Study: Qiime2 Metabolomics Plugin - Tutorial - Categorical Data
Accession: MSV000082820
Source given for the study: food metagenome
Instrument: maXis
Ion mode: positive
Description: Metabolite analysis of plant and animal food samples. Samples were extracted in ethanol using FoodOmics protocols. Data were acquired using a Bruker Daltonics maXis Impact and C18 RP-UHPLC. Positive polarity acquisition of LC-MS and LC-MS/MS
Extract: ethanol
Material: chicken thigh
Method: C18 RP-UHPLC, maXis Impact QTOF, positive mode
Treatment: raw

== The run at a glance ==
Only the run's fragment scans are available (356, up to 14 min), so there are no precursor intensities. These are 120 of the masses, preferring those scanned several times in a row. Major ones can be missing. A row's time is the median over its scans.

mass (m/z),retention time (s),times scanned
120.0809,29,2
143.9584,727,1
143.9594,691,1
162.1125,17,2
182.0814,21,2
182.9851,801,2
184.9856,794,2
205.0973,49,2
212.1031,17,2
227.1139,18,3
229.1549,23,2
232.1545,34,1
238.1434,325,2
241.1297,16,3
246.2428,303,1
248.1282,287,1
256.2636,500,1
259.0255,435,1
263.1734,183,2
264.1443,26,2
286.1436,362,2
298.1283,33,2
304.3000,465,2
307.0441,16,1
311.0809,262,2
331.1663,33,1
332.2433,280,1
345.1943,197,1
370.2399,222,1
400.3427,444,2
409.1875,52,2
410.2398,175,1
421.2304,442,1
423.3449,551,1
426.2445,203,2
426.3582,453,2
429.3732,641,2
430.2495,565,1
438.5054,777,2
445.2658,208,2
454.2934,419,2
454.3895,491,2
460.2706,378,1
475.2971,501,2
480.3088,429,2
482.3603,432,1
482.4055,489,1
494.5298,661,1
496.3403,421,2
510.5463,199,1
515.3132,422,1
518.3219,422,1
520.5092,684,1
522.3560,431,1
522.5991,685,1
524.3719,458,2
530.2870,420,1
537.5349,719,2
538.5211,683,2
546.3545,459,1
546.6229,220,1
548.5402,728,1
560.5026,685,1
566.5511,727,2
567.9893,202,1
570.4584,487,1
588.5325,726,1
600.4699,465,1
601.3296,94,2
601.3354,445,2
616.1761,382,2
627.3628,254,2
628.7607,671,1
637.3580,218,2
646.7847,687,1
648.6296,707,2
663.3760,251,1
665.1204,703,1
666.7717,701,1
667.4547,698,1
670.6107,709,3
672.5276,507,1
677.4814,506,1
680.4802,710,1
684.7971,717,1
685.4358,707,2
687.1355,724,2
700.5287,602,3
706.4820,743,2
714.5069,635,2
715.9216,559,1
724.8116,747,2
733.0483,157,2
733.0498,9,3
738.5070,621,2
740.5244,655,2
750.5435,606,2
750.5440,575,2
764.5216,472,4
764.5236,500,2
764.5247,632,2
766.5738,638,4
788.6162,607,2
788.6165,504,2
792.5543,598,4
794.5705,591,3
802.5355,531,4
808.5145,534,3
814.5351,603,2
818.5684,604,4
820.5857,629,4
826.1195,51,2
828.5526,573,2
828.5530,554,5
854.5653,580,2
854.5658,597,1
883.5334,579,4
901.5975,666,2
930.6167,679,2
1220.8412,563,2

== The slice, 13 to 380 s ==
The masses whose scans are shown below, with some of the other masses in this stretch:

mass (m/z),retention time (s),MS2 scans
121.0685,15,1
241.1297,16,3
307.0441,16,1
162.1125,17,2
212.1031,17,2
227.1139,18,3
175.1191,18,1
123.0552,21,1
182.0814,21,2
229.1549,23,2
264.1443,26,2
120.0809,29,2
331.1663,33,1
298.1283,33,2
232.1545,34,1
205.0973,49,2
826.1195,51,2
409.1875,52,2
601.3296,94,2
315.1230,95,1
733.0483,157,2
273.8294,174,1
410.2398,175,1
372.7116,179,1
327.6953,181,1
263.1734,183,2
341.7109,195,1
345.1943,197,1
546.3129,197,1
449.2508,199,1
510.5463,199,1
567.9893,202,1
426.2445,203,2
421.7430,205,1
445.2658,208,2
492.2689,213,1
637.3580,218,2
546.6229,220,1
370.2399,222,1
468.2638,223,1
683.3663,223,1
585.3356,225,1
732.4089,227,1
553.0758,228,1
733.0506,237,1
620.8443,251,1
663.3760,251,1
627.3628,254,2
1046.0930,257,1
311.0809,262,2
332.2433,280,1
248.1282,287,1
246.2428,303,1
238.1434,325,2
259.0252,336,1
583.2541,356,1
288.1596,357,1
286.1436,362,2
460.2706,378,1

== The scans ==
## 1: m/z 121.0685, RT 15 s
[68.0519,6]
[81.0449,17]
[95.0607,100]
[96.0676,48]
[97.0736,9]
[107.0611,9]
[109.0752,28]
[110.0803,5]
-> Not annotated.

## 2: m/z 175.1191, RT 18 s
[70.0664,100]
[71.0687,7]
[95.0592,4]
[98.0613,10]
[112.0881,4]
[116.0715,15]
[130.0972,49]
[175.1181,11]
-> Tentative composition C6H15N4O2+. The call may need more than this one scan.

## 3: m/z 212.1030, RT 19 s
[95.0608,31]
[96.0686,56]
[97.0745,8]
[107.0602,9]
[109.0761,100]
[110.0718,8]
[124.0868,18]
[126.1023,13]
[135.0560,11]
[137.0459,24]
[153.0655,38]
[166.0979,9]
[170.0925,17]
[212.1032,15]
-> [M+H]+ of C9H13N3O3, probably N-Acetyl-3-methylhistidine, CC(=O)NC(Cc1cncn1C)C(=O)O. Estimated probability 0.79. Class: Carboxylic acids and derivatives.
Ranked candidates for C9H13N3O3 [M+H]+: N-Acetyl-3-methylhistidine, CC(=O)NC(Cc1cncn1C)C(=O)O: 0.79 | not listed: 0.21
Peaks: 95.0608 C5H7N2+ (piece *Cc1cncn1C) | 107.0602 C6H7N2+ | 109.0761 C6H9N2+ | 110.0718 C5H8N3+ histidine immonium | 124.0868 C6H10N3+ | 126.1023 C6H12N3+ | 135.0560 C7H7N2O+ | 153.0655 C7H9N2O2+ (piece *C(Cc1cncn1C)C(=O)O) | 166.0979 C8H12N3O+ | 170.0925 C7H12N3O2+ | 212.1032 C9H14N3O3+ (precursor)

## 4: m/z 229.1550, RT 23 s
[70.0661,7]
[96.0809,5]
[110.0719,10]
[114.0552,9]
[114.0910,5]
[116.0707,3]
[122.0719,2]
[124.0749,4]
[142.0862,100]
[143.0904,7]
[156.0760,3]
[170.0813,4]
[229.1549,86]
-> [M]+ of C11H21N2O3; best candidate, uncertain: Tmap, CC(C(=O)N1CCCC1C(=O)[O-])[N+](C)(C)C. Estimated probability 0.66. Class: Carboxylic acids and derivatives.
Ranked candidates for C11H20N2O3 [M]+: Tmap, CC(C(=O)N1CCCC1C(=O)[O-])[N+](C)(C)C: 0.66 | not listed: 0.34
Peaks: 96.0809 C6H10N+ | 114.0552 C5H8NO2+ | 114.0910 C6H12NO+ | 124.0749 C7H10NO+ | 142.0862 C7H12NO2+ | 170.0813 C8H12NO3+ | 229.1549 C11H21N2O3+ (precursor)

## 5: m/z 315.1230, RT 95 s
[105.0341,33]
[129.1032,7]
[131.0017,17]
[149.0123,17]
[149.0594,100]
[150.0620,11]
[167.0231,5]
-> [M+H]+ of C18H18O5, probably Diethylene glycol dibenzoate, O=C(OCCOCCOC(=O)c1ccccc1)c1ccccc1. Estimated probability 0.83.
Ranked candidates for C18H18O5 [M+H]+: Diethylene glycol dibenzoate, O=C(OCCOCCOC(=O)c1ccccc1)c1ccccc1: 0.83 | not listed: 0.17
Peaks: 105.0341 C7H5O+ benzoyl | 149.0594 C9H9O2+ (piece *CCOC(=O)c1ccccc1)

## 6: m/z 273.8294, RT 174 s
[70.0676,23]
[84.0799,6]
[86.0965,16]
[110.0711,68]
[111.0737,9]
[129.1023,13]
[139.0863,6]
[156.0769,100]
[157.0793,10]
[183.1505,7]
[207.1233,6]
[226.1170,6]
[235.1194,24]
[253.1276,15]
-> No annotation.

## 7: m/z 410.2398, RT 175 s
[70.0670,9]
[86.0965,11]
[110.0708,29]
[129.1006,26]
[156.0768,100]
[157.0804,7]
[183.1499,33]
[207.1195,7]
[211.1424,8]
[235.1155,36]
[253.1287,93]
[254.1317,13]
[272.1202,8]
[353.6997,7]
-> Tentative formulas, best first: C19H32N5O5+ 0.18. Fragments with one fitting formula: 156.0768 C6H10N3O2+, 110.0708 C5H8N3+, 86.0965 C5H12N+.

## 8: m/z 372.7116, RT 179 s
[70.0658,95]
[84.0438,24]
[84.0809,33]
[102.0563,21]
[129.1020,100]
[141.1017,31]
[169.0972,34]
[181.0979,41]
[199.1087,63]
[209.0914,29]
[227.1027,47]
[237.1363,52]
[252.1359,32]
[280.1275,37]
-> Fragments with one fitting formula: 169.0972 C8H13N2O2+, 129.1020 C6H13N2O+, 84.0809 C5H10N+, 84.0438 C4H6NO+.

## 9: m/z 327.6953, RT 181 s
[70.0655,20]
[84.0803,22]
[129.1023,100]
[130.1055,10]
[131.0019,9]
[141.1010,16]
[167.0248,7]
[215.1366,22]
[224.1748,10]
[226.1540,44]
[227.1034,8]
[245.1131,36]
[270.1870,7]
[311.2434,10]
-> Fragments with one fitting formula: 84.0803 C5H10N+, 70.0655 C4H8N+.

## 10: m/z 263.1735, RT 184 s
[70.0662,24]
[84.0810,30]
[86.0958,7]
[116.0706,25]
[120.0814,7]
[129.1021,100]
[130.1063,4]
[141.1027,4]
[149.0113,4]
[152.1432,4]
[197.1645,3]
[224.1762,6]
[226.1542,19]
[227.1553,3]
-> Fragments with one fitting formula: 129.1021 C6H13N2O+, 116.0706 C5H10NO2+, 84.0810 C5H10N+.

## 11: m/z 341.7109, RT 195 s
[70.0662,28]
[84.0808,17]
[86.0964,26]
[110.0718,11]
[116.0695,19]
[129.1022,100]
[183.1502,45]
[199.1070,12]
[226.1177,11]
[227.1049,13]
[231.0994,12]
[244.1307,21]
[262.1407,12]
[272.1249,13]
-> Fragments with one fitting formula: 129.1022 C6H13N2O+, 86.0964 C5H12N+, 84.0808 C5H10N+.

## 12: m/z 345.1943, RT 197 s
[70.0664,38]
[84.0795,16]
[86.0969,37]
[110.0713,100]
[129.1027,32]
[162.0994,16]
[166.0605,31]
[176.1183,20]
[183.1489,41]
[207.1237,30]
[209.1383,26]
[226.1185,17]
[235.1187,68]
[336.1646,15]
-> Fragments with one fitting formula: 129.1027 C6H13N2O+, 110.0713 C5H8N3+, 86.0969 C5H12N+.

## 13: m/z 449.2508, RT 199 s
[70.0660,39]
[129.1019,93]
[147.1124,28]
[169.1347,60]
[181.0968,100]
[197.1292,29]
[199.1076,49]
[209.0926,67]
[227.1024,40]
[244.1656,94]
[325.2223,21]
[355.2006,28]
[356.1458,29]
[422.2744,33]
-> Fragments with one fitting formula: 147.1124 C6H15N2O2+, 129.1019 C6H13N2O+.

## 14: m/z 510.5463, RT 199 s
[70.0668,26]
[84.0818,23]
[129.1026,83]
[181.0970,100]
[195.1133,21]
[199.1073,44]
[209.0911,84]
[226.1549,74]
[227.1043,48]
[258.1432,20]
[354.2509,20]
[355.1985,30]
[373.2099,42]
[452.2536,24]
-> Fragments with one fitting formula: 129.1026 C6H13N2O+.

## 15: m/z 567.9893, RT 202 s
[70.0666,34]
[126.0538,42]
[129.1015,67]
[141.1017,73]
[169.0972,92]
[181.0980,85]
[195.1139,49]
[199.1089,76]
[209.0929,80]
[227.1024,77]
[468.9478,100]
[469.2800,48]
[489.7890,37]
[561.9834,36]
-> Fragments with one fitting formula: 169.0972 C8H13N2O2+.

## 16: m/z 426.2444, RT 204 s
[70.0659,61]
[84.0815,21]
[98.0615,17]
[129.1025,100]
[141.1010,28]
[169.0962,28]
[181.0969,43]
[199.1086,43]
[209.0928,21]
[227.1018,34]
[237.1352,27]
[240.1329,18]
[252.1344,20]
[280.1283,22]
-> Fragments with one fitting formula: 129.1025 C6H13N2O+.

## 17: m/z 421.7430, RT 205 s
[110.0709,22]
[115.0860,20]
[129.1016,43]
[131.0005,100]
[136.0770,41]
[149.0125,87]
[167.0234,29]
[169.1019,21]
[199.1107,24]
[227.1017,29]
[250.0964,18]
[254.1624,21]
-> Fragments with one fitting formula: 115.0860 C5H11N2O+, 110.0709 C5H8N3+.

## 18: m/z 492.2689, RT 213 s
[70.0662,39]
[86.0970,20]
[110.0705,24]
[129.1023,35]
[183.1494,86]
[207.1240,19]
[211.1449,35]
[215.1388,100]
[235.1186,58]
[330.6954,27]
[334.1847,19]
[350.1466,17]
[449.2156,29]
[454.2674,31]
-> Fragments with one fitting formula: 129.1023 C6H13N2O+, 86.0970 C5H12N+.

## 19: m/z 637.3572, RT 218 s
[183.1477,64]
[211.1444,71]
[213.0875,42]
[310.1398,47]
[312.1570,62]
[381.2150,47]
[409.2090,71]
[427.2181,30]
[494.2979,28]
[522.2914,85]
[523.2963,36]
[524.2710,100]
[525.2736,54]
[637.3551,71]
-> Unassigned.

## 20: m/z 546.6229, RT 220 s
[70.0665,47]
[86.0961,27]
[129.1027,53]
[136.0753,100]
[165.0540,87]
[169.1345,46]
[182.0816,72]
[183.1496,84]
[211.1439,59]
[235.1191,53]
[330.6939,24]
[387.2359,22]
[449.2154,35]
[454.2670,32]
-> Fragments with one fitting formula: 136.0753 C8H10NO+, 129.1027 C6H13N2O+, 86.0961 C5H12N+.

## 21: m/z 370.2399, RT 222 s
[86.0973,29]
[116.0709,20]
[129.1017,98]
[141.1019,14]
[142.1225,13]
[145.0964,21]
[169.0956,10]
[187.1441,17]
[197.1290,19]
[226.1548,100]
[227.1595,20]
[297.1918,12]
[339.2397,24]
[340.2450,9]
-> Fragments with one fitting formula: 142.1225 C8H16NO+, 141.1019 C7H13N2O+, 116.0709 C5H10NO2+.

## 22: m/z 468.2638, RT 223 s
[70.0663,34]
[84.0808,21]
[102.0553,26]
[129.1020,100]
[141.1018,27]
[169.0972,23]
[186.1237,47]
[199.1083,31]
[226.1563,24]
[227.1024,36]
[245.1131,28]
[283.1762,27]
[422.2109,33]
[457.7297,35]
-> Fragments with one fitting formula: 169.0972 C8H13N2O2+, 141.1018 C7H13N2O+, 129.1020 C6H13N2O+, 102.0553 C4H8NO2+, 84.0808 C5H10N+.

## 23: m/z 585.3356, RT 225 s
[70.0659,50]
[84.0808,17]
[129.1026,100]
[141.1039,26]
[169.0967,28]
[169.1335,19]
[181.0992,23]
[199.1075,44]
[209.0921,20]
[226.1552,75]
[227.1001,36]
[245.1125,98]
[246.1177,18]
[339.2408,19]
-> Tentative composition C25H45N8O8+. The call may need more than this one scan. Estimated probability 0.57.
Peaks: 70.0659 C4H8N+ | 84.0808 C5H10N+ | 129.1026 C6H13N2O+ | 169.0967 C8H13N2O2+ | 169.1335 C9H17N2O+ | 199.1075 C9H15N2O3+ | 209.0921 C10H13N2O3+ | 226.1552 C11H20N3O2+ | 245.1125 C10H17N2O5+

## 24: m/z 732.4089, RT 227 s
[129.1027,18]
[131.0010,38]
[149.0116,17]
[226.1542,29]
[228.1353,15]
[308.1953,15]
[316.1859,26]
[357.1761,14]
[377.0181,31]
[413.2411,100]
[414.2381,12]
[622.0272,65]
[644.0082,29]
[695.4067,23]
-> Fragments with one fitting formula: 129.1027 C6H13N2O+.

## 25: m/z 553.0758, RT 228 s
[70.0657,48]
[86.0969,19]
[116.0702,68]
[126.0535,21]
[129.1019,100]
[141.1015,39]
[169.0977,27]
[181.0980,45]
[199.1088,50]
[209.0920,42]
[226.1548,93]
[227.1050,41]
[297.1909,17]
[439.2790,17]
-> Fragments with one fitting formula: 169.0977 C8H13N2O2+, 129.1019 C6H13N2O+, 116.0702 C5H10NO2+, 86.0969 C5H12N+.

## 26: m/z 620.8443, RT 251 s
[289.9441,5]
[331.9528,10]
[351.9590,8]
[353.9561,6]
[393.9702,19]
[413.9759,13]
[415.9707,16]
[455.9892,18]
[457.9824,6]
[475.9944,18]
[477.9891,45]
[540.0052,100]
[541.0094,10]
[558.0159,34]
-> Likely inorganic or metal-containing ion. Estimated probability 0.80.

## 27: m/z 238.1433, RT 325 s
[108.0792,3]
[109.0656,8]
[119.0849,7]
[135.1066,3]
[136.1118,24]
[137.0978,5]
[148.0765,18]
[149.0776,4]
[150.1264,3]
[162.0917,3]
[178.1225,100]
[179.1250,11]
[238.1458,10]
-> Tentative formulas, best first: C13H20NO3+ 0.19. Precursor loses C2H4O2 to 178.1225. Fragments with one fitting formula: 136.1118 C9H14N+.

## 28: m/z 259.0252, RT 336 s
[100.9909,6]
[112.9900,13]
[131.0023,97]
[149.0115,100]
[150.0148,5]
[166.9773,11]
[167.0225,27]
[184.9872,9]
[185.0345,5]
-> Likely metal adduct ion. Estimated probability 0.82.

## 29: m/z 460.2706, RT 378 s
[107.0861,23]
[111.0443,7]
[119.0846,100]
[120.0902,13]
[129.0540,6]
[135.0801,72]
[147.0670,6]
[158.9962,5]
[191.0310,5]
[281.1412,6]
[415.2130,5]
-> Fragments with one fitting formula: 135.0801 C9H11O+, 111.0443 C6H7O2+.

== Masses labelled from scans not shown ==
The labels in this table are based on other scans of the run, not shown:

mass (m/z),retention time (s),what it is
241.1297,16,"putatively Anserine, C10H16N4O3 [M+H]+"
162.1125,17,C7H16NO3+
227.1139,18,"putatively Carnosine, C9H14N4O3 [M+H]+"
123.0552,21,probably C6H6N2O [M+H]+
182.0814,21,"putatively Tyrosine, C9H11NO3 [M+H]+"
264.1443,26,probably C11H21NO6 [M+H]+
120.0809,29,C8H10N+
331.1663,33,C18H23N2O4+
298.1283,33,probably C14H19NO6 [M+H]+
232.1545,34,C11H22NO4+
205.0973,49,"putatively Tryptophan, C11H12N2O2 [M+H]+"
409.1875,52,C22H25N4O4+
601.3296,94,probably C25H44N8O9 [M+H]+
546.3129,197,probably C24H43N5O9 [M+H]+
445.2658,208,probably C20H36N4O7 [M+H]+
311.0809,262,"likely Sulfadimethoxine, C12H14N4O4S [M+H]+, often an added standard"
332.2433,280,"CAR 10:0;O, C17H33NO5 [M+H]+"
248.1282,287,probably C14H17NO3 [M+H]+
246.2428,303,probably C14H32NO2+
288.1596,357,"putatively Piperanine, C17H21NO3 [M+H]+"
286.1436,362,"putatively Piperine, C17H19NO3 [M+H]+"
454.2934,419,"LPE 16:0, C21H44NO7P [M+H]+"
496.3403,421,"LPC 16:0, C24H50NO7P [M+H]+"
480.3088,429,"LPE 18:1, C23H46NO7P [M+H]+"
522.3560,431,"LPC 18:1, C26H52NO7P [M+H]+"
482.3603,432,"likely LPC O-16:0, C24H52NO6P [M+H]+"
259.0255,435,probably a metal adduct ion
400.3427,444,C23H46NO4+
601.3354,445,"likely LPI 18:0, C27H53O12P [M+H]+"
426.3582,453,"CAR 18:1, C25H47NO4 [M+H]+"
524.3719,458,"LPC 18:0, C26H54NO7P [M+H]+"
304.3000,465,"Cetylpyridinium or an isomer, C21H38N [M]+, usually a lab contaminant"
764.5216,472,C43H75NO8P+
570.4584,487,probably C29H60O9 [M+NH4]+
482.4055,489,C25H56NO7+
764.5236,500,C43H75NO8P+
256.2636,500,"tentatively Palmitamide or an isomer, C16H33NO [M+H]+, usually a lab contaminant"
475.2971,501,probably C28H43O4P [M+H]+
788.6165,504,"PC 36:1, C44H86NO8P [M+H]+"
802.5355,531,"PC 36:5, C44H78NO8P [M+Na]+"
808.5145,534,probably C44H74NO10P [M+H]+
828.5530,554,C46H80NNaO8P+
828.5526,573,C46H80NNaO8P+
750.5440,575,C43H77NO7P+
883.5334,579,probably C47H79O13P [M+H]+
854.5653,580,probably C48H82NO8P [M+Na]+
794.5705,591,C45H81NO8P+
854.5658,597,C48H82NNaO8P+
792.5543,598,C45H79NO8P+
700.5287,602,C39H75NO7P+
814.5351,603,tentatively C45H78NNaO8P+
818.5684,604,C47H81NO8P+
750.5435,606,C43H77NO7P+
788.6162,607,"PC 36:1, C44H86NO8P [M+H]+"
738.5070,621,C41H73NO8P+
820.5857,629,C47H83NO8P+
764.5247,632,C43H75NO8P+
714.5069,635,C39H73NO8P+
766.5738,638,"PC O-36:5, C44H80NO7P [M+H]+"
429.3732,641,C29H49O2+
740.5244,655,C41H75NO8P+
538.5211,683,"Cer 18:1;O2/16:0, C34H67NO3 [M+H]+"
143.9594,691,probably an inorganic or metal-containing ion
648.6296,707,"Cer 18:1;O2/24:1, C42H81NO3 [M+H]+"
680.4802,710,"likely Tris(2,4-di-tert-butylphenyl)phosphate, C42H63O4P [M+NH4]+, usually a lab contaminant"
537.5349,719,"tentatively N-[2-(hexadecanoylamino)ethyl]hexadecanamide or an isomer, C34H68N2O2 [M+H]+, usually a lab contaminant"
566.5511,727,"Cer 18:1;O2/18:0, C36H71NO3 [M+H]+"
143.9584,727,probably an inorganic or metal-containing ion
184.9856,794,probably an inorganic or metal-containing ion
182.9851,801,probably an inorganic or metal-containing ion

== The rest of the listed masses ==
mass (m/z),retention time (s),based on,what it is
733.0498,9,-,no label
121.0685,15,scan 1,no label
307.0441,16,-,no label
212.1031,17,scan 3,"likely N-Acetyl-3-methylhistidine, C9H13N3O3 [M+H]+"
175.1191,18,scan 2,tentatively C6H15N4O2+
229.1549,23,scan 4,"tentatively Tmap, C11H21N2O3 [M]+"
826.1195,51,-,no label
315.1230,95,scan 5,"likely Diethylene glycol dibenzoate, C18H18O5 [M+H]+, usually a lab contaminant"
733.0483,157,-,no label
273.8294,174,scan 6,no label
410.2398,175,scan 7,no label
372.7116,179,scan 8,no label
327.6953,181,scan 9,no label
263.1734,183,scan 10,no label
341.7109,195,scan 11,no label
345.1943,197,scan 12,no label
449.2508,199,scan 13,no label
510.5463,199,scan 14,no label
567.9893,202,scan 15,no label
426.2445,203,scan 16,no label
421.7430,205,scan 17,no label
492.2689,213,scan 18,no label
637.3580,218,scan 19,no label
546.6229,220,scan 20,no label
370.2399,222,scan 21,no label
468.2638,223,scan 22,no label
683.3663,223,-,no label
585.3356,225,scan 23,tentatively C25H45N8O8+
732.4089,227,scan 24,no label
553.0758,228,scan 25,no label
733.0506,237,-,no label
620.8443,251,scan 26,probably an inorganic or metal-containing ion
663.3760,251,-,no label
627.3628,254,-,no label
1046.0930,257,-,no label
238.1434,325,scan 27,no label
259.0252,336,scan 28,probably a metal adduct ion
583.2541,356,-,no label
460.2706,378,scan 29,no label
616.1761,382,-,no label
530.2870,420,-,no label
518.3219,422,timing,probably [M+Na]+ of the molecule that gives 496.3403 (LPC 16:0)
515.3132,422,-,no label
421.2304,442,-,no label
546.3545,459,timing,probably [M+Na]+ of the molecule that gives 524.3719 (LPC 18:0)
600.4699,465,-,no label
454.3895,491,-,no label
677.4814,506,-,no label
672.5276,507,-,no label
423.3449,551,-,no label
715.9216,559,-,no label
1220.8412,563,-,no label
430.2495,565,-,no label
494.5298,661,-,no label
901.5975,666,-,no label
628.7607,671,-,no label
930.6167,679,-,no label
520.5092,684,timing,probably [M+H-H2O]+ of the molecule that gives 538.5211 (Cer 18:1;O2/16:0)
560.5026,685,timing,probably [M+Na]+ of the molecule that gives 538.5211 (Cer 18:1;O2/16:0)
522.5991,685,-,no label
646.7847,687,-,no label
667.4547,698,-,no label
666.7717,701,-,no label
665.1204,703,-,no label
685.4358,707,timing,"probably [M+Na]+ of the molecule that gives 680.4802 (likely Tris(2,4-di-tert-butylphenyl)phosphate), usually a lab contaminant"
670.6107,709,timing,probably [M+Na]+ of the molecule that gives 648.6296 (Cer 18:1;O2/24:1)
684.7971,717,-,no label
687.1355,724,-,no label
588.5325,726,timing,probably [M+Na]+ of the molecule that gives 566.5511 (Cer 18:1;O2/18:0)
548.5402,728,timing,probably [M+H-H2O]+ of the molecule that gives 566.5511 (Cer 18:1;O2/18:0)
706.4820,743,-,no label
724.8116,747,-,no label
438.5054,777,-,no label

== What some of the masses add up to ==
- At 421 s, 2 masses probably come from one molecule, LPC 16:0 (C24H50NO7P): 496.3403 [M+H]+ and 518.3219 [M+Na]+.
- At 458 s, 2 masses probably come from one molecule, LPC 18:0 (C26H54NO7P): 524.3719 [M+H]+ and 546.3545 [M+Na]+.
- At 683 s, 3 masses probably come from one molecule, Cer 18:1;O2/16:0 (C34H67NO3): 538.5211 [M+H]+, 560.5026 [M+Na]+ and 520.5092 [M+H-H2O]+.
- At 707 s, 2 masses probably come from one molecule, Cer 18:1;O2/24:1 (C42H81NO3): 648.6296 [M+H]+ and 670.6107 [M+Na]+.
- At 710 s, 2 masses probably come from one molecule, likely Tris(2,4-di-tert-butylphenyl)phosphate (C42H63O4P), usually a lab contaminant: 680.4802 [M+NH4]+ and 685.4358 [M+Na]+.
- At 727 s, 3 masses probably come from one molecule, Cer 18:1;O2/18:0 (C36H71NO3): 566.5511 [M+H]+, 588.5325 [M+Na]+ and 548.5402 [M+H-H2O]+.